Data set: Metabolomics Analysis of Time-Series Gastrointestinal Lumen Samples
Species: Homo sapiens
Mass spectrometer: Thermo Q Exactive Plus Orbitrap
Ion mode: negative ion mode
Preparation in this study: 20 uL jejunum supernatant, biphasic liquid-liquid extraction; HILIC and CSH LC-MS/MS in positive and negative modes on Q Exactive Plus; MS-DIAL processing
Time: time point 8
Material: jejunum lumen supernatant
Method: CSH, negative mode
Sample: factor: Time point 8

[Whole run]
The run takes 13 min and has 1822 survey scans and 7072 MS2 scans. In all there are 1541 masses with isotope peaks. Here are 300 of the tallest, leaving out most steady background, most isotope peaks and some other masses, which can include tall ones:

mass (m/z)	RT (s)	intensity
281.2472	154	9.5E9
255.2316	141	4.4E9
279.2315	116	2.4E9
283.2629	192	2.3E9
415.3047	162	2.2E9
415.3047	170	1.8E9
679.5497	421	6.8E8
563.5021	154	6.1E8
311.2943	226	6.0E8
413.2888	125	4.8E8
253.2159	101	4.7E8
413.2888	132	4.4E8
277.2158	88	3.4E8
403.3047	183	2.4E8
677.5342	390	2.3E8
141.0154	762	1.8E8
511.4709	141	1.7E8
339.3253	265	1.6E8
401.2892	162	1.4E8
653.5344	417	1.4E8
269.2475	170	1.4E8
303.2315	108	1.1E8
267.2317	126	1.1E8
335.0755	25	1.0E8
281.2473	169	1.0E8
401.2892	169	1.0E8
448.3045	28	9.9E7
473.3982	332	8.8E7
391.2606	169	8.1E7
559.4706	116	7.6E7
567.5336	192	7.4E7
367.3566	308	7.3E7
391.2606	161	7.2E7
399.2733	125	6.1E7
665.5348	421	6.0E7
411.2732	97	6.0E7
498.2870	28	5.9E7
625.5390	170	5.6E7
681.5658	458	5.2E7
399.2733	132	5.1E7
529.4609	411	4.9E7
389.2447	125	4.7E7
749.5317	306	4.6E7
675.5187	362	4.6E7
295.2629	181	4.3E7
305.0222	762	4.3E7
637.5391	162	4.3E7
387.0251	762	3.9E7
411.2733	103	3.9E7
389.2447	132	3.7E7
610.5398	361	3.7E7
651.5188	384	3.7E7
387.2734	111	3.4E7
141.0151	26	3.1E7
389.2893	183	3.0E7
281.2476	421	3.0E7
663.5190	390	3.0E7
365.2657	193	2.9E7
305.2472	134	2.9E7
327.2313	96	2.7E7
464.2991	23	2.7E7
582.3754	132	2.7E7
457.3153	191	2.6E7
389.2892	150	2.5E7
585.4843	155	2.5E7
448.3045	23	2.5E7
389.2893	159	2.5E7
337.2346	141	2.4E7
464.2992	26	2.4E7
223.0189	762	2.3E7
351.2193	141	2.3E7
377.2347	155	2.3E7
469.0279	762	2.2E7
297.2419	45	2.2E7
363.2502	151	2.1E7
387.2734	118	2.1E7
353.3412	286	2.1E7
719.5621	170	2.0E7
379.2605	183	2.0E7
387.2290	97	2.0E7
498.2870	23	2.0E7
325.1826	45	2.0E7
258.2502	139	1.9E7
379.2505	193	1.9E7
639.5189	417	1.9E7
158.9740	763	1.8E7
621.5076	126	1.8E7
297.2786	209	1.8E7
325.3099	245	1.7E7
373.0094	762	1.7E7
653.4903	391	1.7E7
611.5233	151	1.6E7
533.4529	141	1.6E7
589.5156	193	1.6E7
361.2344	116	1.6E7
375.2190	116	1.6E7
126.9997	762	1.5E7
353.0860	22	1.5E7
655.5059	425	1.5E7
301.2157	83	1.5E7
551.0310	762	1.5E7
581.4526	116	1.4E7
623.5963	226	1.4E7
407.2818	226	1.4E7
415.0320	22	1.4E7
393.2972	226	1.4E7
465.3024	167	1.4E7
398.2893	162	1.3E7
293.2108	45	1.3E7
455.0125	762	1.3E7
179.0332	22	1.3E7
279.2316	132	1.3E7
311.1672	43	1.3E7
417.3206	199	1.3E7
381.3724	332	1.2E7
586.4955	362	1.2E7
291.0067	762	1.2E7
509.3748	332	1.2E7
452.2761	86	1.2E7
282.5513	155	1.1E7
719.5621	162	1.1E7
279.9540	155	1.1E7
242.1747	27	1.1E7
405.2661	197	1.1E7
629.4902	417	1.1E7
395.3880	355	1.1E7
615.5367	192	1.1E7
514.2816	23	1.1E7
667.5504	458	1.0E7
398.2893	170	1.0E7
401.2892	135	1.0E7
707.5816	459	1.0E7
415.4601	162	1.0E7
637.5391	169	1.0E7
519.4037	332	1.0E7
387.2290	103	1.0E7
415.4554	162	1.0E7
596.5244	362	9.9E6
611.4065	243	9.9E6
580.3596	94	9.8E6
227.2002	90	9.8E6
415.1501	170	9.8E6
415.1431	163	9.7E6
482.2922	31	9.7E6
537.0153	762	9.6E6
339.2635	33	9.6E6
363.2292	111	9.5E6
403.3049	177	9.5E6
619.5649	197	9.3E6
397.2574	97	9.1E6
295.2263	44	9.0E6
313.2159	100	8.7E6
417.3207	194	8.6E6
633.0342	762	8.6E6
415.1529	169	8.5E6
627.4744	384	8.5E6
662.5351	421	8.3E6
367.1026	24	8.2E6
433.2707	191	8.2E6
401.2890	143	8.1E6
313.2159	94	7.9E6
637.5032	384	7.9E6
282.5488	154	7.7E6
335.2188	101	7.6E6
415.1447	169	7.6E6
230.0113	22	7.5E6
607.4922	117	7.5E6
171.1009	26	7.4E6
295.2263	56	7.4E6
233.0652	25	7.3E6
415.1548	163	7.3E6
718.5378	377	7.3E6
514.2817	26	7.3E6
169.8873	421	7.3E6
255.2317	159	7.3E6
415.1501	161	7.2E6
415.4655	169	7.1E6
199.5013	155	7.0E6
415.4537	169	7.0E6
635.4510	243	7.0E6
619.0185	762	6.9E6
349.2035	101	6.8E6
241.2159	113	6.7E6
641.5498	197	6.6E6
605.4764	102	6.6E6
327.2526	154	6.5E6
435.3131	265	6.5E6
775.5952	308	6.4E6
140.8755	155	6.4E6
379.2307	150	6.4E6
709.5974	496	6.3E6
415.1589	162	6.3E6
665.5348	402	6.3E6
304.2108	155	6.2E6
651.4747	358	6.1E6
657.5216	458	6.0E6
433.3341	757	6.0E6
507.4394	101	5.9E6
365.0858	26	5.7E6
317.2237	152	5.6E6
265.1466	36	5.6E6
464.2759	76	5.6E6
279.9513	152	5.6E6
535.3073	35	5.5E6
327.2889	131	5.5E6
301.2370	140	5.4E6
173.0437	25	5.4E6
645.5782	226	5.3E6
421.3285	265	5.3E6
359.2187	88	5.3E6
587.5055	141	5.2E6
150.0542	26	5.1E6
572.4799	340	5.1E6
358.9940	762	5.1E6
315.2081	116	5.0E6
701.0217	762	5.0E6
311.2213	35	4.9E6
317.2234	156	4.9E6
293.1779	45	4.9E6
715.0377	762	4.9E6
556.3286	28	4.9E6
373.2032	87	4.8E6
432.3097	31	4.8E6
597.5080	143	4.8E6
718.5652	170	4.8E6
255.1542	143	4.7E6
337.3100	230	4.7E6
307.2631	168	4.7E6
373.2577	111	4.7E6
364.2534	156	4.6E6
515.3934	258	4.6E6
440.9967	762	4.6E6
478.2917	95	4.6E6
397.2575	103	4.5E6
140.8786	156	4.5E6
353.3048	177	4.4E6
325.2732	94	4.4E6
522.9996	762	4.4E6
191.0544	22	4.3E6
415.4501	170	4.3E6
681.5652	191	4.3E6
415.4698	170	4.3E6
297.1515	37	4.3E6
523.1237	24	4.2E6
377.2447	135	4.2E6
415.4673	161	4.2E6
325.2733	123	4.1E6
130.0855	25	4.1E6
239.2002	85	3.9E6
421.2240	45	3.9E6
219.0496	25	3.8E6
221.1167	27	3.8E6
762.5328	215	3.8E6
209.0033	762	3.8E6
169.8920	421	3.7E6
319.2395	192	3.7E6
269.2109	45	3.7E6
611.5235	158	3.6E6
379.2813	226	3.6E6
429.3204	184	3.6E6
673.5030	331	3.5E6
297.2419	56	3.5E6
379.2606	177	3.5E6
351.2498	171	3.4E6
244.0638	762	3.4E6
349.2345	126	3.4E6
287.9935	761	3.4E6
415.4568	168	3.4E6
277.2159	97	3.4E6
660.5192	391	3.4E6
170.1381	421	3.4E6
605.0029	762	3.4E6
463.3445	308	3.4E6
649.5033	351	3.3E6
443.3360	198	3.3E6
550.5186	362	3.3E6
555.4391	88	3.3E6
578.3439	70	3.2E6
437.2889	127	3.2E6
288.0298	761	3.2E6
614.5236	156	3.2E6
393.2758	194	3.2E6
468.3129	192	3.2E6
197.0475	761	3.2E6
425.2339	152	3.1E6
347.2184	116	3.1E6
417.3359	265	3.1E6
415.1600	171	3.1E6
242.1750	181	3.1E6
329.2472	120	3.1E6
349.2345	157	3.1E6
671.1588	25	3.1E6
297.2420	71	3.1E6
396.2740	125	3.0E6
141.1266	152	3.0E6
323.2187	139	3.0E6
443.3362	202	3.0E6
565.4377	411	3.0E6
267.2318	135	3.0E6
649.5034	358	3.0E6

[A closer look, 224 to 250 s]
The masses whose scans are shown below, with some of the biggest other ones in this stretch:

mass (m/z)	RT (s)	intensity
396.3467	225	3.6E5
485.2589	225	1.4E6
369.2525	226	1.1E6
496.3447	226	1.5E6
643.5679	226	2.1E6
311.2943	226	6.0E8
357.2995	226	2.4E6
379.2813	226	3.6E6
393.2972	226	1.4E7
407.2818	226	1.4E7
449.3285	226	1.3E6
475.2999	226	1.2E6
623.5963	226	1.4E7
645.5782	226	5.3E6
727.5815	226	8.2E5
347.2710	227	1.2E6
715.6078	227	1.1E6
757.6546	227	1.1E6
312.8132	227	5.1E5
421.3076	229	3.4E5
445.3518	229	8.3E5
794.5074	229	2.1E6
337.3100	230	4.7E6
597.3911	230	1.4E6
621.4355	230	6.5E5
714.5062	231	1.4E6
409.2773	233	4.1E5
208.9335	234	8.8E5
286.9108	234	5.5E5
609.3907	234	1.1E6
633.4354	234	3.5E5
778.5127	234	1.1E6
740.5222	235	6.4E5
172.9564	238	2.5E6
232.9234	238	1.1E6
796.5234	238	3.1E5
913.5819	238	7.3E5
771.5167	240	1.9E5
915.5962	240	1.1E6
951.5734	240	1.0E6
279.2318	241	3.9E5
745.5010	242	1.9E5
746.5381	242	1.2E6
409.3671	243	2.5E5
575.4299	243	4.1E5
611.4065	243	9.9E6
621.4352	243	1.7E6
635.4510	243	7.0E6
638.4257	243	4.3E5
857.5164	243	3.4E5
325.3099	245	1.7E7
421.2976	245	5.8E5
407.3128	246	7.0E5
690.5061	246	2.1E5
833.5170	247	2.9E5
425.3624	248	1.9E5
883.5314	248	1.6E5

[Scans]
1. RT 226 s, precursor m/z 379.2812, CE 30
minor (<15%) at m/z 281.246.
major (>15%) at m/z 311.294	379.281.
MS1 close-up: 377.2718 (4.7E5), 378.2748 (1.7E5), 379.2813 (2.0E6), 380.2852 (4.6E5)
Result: C21H40NaO4-; most likely C21H42O4 as [M+Na-2H]-. No structure assigned. This ion alone may not settle the call. Confidence 0.71.

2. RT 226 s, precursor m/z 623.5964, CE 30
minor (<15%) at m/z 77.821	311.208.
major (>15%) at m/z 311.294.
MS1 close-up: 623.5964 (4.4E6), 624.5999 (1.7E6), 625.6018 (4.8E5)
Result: Ion formula probably C40H79O4-. This ion alone may not settle the call. Confidence 0.74.

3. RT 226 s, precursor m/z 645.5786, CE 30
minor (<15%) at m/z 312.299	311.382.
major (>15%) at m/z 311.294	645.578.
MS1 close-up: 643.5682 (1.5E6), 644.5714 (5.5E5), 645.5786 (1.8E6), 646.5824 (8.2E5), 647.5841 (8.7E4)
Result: Ion formula probably C42H77O4-. Confidence 0.80.
Chance of each structure for C42H78O4 [M-H]-: 9-icosanoyloxydocosa-13,16-dienoic acid, CCCCCC=CCC=CCCCC(CCCCCCCC(=O)O)OC(=O)CCCCCCCCCCCCCCCCCCC, p=0.21; other, p=0.79

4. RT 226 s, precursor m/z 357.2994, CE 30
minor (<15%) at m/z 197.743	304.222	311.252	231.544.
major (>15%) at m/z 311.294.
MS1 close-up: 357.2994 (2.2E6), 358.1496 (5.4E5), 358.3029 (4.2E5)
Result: Elutes with scan 1, and together they fit one molecule, C21H42O4, as [M+Na-2H]- there and [M-H]- here. So this ion is probably C21H41O4-.

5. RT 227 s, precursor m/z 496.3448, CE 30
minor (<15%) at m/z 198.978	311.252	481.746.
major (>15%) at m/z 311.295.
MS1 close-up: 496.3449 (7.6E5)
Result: Ion formula probably C28H50NO4S-. Confidence 0.54.

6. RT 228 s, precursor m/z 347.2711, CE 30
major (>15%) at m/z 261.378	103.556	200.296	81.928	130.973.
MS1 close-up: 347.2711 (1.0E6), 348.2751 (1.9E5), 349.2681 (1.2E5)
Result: Ion formula probably C20H40ClO2-. This ion alone may not settle the call. Some main peaks are unassigned, so the spectrum may be mixed.

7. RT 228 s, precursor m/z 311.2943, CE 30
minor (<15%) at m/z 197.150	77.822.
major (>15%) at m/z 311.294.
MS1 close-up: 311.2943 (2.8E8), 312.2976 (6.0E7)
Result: Comes out with scan 6, and together they fit one molecule, C20H40O2, as [M+Cl]- there and [M-H]- here. So this ion is probably C20H39O2-.

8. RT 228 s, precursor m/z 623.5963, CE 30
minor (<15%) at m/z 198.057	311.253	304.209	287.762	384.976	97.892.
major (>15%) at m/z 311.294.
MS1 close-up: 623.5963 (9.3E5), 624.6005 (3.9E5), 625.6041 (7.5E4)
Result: Elutes with scan 6, and together they fit one molecule, C20H40O2, as [M+Cl]- there and [2M-H]- here. The ion is then C40H79O4-.

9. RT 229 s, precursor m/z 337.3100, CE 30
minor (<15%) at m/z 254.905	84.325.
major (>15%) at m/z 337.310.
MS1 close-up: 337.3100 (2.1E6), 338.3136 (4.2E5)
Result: Ion formula probably C22H41O2-. A better scan would help confirm this.

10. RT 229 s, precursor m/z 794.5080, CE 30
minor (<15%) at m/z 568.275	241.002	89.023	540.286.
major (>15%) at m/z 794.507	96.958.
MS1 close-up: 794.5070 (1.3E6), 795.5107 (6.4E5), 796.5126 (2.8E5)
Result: Fragment formulas: 568.275 C25H46NO11S-, 96.958 HO4S-. C40H76NO12S-; most likely C40H77NO12S as [M-H]-. No structure assigned. Confidence 0.98. Class: Sphingolipids.

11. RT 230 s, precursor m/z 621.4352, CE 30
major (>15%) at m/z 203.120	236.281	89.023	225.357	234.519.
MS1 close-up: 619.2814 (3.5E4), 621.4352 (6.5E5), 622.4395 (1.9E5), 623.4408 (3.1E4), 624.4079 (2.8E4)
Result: Composition C36H61O8-; not identified further. A better scan would help confirm this. Some main peaks are unassigned, so the spectrum may be mixed.

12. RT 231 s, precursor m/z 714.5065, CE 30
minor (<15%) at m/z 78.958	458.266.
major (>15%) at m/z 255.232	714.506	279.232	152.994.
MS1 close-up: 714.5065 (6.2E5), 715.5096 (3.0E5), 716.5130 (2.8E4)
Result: Assigned product ions: 279.232 C18H31O2-, 255.232 C16H31O2-, 152.994 C3H6O5P-, 78.958 O3P-. C39H73NO8P-; most likely C39H74NO8P as [M-H]-. No structure assigned. Confidence 0.99. Class: Glycerophospholipids.
Chance of each structure for C39H74NO8P [M-H]-: LNAPE 16:0/N-18:2, CCCCCC=CCC=CCCCCCCCC(=O)NCCOP(=O)(O)OCC(O)COC(=O)CCCCCCCCCCCCCCC, p=0.17; CCCC=CCC=CCCCCCCCC(=O)NCCOP(=O)(O)OCC(O)COC(=O)CCCCCCCCCCCCCCCCC, p=0.04; CCCCC=CCC=CCCCCCCCC(=O)NCCOP(=O)(O)OCC(O)COC(=O)CCCCCCCCCCCCCCCC, p=0.04; CCCCCCC=CCC=CCCCCCCCC(=O)NCCOP(=O)(O)OCC(O)COC(=O)CCCCCCCCCCCCCC, p=0.04; other, p=0.71

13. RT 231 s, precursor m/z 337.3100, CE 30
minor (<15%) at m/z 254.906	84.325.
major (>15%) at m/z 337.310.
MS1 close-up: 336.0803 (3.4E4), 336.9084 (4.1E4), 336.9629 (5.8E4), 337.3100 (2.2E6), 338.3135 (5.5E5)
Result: Ion formula probably C22H41O2-. A better scan would help confirm this.

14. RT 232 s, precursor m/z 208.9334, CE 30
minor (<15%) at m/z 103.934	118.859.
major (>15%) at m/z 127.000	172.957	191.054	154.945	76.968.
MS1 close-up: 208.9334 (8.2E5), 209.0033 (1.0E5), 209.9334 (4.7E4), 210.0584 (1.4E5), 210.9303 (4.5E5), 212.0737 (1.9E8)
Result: Ion formula probably C7H4Cl3O-. A better scan would help confirm this. Some main peaks are unassigned, so the spectrum may be mixed.

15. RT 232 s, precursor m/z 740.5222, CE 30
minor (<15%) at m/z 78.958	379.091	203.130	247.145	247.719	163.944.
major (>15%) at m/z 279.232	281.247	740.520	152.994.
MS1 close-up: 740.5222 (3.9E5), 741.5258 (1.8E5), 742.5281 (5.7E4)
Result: Fragments: 281.247 C18H33O2-, 279.232 C18H31O2-, 152.994 C3H6O5P-. C41H75NO8P-; most likely C41H76NO8P as [M-H]-. No structure assigned. Confidence 0.99. Class: Glycerophospholipids.

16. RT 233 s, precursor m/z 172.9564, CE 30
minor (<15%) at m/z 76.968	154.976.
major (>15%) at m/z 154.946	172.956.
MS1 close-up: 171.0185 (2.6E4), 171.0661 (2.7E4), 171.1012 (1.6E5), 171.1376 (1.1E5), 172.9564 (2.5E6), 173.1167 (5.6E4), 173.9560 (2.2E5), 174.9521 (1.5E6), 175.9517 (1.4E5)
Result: Ion formula probably C7H3Cl2O-. Possibly formed in the source. Confidence 0.82.

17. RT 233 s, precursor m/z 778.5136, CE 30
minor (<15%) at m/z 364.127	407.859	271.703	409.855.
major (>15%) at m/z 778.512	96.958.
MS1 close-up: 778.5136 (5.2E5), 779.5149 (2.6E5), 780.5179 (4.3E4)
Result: Fragments: 364.127 C11H26NO10S-, 96.958 HO4S-. Likely the lipid SHexCer 34:1;O2 (C40H77NO11S, [M-H]-). Confidence 0.81.

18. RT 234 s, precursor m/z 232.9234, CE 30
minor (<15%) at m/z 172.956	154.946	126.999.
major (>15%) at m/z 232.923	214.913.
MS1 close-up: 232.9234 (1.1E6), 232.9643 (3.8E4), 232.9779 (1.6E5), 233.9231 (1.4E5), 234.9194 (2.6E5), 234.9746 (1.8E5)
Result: Reads as inorganic or metal-containing ion. Confidence 0.80.

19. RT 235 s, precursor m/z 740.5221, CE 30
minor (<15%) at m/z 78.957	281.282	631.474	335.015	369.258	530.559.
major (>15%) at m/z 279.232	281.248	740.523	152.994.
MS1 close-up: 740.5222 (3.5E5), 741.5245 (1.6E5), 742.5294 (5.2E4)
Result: Fragments: 281.248 C18H33O2-, 279.232 C18H31O2-, 152.994 C3H6O5P-, 78.957 O3P-. C41H75NO8P-; most likely C41H76NO8P as [M-H]-. No structure assigned. Confidence 0.97. Class: Glycerophospholipids.

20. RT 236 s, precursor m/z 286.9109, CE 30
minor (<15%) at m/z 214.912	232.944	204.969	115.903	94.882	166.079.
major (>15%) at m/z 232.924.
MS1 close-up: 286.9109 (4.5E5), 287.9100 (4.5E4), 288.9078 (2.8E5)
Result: Reads as metal adduct ion. Confidence 0.62.

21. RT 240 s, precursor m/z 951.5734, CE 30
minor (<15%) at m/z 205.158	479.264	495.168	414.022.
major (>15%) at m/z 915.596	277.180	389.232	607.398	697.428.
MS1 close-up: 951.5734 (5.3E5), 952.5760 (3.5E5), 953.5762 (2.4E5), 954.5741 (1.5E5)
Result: Fragments: 915.596 C56H83O10-, 697.428 C41H61O9-, 479.264 C26H39O8-, 389.232 C23H33O5-, 277.180 C17H25O3-, 205.158 C14H21O-. C56H84ClO10-; most likely C56H84O10 as [M+Cl]-. No structure assigned. Confidence 0.82.
Chance of each structure for C56H84O10 [M+Cl]-: CC(C)(C)c1cc(CCC(=O)OCC(CO)(COC(=O)CCc2cc(C(C)(C)C)c(O)c(C(C)(C)C)c2)COC(=O)CCc2cc(C(C)(C)C)c(O)c(C(C)(C)C)c2)cc(C(C)(C)C)c1O, p=0.50; other, p=0.50

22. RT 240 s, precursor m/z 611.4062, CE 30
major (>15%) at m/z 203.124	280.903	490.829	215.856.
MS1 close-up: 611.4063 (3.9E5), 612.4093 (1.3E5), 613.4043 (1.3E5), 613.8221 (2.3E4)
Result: Composition C35H60ClO6-; not identified further. This ion alone may not settle the call. Some main peaks are unassigned, so the spectrum may be mixed.

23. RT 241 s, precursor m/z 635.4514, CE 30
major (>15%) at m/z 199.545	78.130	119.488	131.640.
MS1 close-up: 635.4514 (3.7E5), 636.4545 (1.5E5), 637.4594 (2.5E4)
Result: Comes out with scan 22, and together they fit one molecule, C35H60O6, as [M+Cl]- there and [M+CH3COO]- here. So this ion is probably C37H63O8-.

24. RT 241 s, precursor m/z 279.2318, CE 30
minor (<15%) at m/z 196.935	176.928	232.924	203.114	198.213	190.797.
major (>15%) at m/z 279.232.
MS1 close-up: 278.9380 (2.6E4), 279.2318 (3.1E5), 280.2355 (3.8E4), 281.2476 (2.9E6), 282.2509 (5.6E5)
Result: Ion formula probably C18H31O2-. Possibly formed in the source.

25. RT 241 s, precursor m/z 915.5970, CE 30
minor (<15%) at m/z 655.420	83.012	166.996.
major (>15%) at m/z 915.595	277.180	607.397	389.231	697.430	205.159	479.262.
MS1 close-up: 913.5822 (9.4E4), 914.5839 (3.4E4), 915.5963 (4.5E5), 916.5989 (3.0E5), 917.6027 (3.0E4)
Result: Appears at about the same time as scan 21, and together they fit one molecule, C56H84O10, as [M+Cl]- there and [M-H]- here. Peaks explained: 607.397 C38H55O6-, 389.231 C23H33O5-, 277.180 C17H25O3-. Tentatively CC(C)(C)c1cc(CCC(=O)OCC(CO)(COC(=O)CCc2cc(C(C)(C)C)c(O)c(C(C)(C)C)c2)COC(=O)CCc2cc(C(C)(C)C)c(O)c(C(C)(C)C)c2)cc(C(C)(C)C)c1O (C56H84O10, [M-H]-). Confidence 0.62.
Chance of each structure for C56H84O10 [M-H]-: CC(C)(C)c1cc(CCC(=O)OCC(CO)(COC(=O)CCc2cc(C(C)(C)C)c(O)c(C(C)(C)C)c2)COC(=O)CCc2cc(C(C)(C)C)c(O)c(C(C)(C)C)c2)cc(C(C)(C)C)c1O, p=0.62; other, p=0.38

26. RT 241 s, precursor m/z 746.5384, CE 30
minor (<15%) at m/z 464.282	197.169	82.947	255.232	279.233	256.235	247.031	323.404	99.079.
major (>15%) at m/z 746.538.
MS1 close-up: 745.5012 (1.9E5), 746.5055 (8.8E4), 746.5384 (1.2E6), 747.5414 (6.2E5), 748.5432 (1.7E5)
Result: Peaks explained: 464.282 C26H42NO4S-, 279.233 C18H31O2-, 255.232 C16H31O2-. Tentatively CCCCCCCCC=CCCCCCCCC(=O)OC1CCC2(C)C(CCC3C2CCC2(C)C(C(C)CCC(=O)NCCS(=O)(=O)O)CCC32)C1 or a related isomer (C44H77NO6S, [M-H]-). Confidence 0.70. Class: Steroids and steroid derivatives.

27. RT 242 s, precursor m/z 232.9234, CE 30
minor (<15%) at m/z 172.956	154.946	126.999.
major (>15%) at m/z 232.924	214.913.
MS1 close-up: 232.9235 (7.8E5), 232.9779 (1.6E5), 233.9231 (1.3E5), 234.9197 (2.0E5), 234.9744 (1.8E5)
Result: Reads as inorganic or metal-containing ion. Confidence 0.80.

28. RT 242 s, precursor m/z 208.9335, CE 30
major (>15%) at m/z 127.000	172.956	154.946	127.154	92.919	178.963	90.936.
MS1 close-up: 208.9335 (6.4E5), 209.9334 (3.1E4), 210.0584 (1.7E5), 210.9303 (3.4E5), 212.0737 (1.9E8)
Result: Ion formula probably C7H4Cl3O-. A better scan would help confirm this. Some main peaks are unassigned, so the spectrum may be mixed.

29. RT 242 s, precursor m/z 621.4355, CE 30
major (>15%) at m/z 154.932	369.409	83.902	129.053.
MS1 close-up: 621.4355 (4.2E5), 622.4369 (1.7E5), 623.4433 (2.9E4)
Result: Elutes with scan 22, and the two masses fit one molecule, C35H60O6, as [M+Cl]- there and [M+HCOO]- here. So this ion is probably C36H61O8-.

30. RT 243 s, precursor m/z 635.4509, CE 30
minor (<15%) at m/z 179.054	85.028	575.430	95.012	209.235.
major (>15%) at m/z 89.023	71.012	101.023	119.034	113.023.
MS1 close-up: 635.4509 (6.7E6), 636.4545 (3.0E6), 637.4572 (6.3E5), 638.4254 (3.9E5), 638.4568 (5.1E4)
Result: Elutes with scan 22, and together they fit one molecule, C35H60O6, as [M+Cl]- there and [M+CH3COO]- here. Fragment formulas: 119.034 C4H7O4-, 101.023 C4H5O3-, 89.023 C3H5O3-, 71.012 C3H3O2-. Tentatively Daucosterol, CCC(CCC(C)C1CCC2C3CC=C4CC(OC5OC(CO)C(O)C(O)C5O)CCC4(C)C3CCC12C)C(C)C or a related isomer (C35H60O6, [M+CH3COO]-). Confidence 0.68. Class: Steroids and steroid derivatives.

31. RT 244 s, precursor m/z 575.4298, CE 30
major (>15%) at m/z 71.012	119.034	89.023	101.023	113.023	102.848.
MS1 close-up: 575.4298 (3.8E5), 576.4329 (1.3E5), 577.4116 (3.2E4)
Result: Comes out with scan 30, and together they fit one molecule, C35H60O6, as [M+CH3COO]- there and [M-H]- here. Assigned ions: 119.034 C4H7O4-, 89.023 C3H5O3-, 71.012 C3H3O2-. Likely Daucosterol, CCC(CCC(C)C1CCC2C3CC=C4CC(OC5OC(CO)C(O)C(O)C5O)CCC4(C)C3CCC12C)C(C)C or a close isomer (C35H60O6, [M-H]-). Confidence 0.73. Class: Steroids and steroid derivatives.

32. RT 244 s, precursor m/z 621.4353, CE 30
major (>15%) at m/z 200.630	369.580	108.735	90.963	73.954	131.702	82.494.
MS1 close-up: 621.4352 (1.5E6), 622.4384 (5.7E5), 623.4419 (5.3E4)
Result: Comes out with scan 31, and the two masses fit one molecule, C35H60O6, as [M-H]- there and [M+HCOO]- here. That would make the ion C36H61O8-.

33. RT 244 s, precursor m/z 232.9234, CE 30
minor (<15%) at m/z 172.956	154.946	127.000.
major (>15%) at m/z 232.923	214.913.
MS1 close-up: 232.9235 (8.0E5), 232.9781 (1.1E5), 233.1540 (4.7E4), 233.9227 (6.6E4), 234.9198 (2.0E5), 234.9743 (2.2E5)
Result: Reads as inorganic or metal-containing ion. Confidence 0.80.

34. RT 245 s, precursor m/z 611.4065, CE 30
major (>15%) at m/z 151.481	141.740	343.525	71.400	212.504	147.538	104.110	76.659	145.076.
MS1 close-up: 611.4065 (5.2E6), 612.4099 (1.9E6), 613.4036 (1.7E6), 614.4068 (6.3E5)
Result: Comes out with scan 31, and together they fit one molecule, C35H60O6, as [M-H]- there and [M+Cl]- here. That would make the ion C35H60ClO6-.

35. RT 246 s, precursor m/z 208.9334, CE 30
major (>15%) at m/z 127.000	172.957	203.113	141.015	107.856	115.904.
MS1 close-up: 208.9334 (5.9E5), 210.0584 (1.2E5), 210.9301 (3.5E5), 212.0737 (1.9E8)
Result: Reads as magnesium adduct ion (MgC3H2O7Cl-). Confidence 0.50.

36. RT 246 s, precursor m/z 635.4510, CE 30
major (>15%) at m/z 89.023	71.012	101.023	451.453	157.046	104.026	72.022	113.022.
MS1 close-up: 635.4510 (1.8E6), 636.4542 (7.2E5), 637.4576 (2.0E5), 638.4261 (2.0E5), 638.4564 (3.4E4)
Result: Comes out with scan 31, and together they fit one molecule, C35H60O6, as [M-H]- there and [M+CH3COO]- here. The ion is then C37H63O8-.
Chance of each structure for C36H62O6 [M+HCOO]-: CCC(CCC(C)C1CCC2(C)C3CC=C4CC(OC5OC(CO)C(O)C(O)C5O)CCC4(C)C3CCC12C)C(C)C, p=0.06; CCC(CCC(C)C1CCCC2C3CC=C4CC(OC5OC(CO)C(O)C(O)C5O)CCC4(C)C3CCC12C)C(C)C, p=0.04; CCC(CCC(C)C1(C)CCC2C3CC=C4CC(OC5OC(CO)C(O)C(O)C5O)CCC4(C)C3CCC21C)C(C)C, p=0.03; other, p=0.87

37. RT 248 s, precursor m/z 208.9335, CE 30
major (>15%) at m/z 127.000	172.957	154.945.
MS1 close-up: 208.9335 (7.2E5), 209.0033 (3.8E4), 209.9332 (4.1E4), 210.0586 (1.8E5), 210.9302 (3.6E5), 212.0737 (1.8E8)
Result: Reads as inorganic or metal-containing ion. A better scan would help confirm this. Confidence 0.78.

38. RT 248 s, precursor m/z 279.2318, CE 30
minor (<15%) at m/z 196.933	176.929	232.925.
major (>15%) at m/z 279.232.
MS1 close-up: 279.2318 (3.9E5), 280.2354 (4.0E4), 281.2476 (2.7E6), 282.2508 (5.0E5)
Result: Ion formula probably C18H31O2-.

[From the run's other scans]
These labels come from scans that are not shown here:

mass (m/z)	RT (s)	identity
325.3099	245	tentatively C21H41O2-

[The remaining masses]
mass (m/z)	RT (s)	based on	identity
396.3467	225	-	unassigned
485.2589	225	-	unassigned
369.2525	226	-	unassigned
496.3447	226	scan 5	tentatively C28H50NO4S-
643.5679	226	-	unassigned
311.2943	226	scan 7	probably C20H39O2-, which with 347.2710, 393.2972 and 623.5963 fits [M-H]- of C20H40O2
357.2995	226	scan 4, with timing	probably [M-H]- of the molecule that gives 379.2813 (C21H42O4)
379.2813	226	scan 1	probably C21H42O4 [M+Na-2H]-
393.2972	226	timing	probably [M-H+CH3COONa]- of the molecule that gives 311.2943 (C20H40O2)
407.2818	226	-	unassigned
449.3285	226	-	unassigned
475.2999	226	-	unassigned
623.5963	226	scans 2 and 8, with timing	probably [2M-H]- of the molecule that gives 311.2943 (C20H40O2)
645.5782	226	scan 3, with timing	tentatively C42H77O4-, though it may just be [2M+Na-2H]- of the molecule that gives 311.2943 (C20H40O2)
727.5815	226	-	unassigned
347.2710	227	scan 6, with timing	probably [M+Cl]- of the molecule that gives 311.2943 (C20H40O2)
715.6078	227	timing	probably [2M-H]- of the molecule that gives 379.2813 (C21H42O4)
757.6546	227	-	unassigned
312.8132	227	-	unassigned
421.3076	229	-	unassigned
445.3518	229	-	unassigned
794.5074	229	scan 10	probably C40H77NO12S [M-H]-
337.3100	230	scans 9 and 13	tentatively C22H41O2-
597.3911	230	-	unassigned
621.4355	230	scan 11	probably C36H61O8- (the spectrum may be mixed)
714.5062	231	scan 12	probably C39H74NO8P [M-H]-
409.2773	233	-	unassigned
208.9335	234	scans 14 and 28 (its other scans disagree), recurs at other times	tentatively C7H4Cl3O- (the spectrum may be mixed) (perhaps background, or a peak's tail)
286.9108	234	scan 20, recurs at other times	probably a metal adduct ion (perhaps background, or a peak's tail)
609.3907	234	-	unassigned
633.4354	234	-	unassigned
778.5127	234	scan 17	likely SHexCer 34:1;O2, C40H77NO11S [M-H]-
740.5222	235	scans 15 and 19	probably C41H76NO8P [M-H]-
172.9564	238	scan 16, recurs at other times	tentatively C7H3Cl2O- (perhaps background, or a peak's tail)
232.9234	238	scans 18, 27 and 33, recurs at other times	probably an inorganic or metal-containing ion (perhaps background, or a peak's tail)
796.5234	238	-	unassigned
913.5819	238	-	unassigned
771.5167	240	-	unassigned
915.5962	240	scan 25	tentatively CC(C)(C)c1cc(CCC(=O)OCC(CO)(COC(=O)CCc2cc(C(C)(C)C)c(O)c(C(C)(C)C)c2)COC(=O)CCc2cc(C(C)(C)C)c(O)c(C(C)(C)C)c2)cc(C(C)(C)C)c1O, C56H84O10 [M-H]-, usually a lab contaminant
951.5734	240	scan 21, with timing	probably [M+Cl]- of the molecule that gives 915.5962 (C56H84O10), usually a lab contaminant
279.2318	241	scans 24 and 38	tentatively C18H31O2-
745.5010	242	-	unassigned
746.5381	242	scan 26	tentatively CCCCCCCCC=CCCCCCCCC(=O)OC1CCC2(C)C(CCC3C2CCC2(C)C(C(C)CCC(=O)NCCS(=O)(=O)O)CCC32)C1 or an isomer, C44H77NO6S [M-H]-
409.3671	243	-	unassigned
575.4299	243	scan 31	likely Daucosterol or an isomer, C35H60O6 [M-H]-
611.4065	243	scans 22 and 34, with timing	probably [M+Cl]- of the molecule that gives 575.4299 (likely Daucosterol or an isomer)
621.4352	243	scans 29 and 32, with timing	probably [M+HCOO]- of the molecule that gives 575.4299 (likely Daucosterol or an isomer)
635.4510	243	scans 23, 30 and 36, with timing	probably [M+CH3COO]- of the molecule that gives 575.4299 (likely Daucosterol or an isomer)
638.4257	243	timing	probably [M+NO3]- of the molecule that gives 575.4299 (likely Daucosterol or an isomer)
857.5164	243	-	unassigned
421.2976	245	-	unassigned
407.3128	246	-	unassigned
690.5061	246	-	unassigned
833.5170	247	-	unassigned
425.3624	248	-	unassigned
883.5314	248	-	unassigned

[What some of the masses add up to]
- At 226 s, 3 masses probably come from one molecule, C21H42O4: 379.2813 [M+Na-2H]-, 357.2995 [M-H]- and 715.6078 [2M-H]-.
- At 226 s, 4 masses probably come from one molecule, C20H40O2: 311.2943 [M-H]-, 347.2710 [M+Cl]-, 393.2972 [M-H+CH3COONa]- and 623.5963 [2M-H]-.
- At 240 s, 2 masses probably come from one molecule, tentatively CC(C)(C)c1cc(CCC(=O)OCC(CO)(COC(=O)CCc2cc(C(C)(C)C)c(O)c(C(C)(C)C)c2)COC(=O)CCc2cc(C(C)(C)C)c(O)c(C(C)(C)C)c2)cc(C(C)(C)C)c1O (C56H84O10), usually a lab contaminant: 915.5962 [M-H]- and 951.5734 [M+Cl]-.
- At 243 s, 5 masses probably come from one molecule, likely Daucosterol or an isomer (C35H60O6): 575.4299 [M-H]-, 621.4352 [M+HCOO]-, 635.4510 [M+CH3COO]-, 611.4065 [M+Cl]- and 638.4257 [M+NO3]-.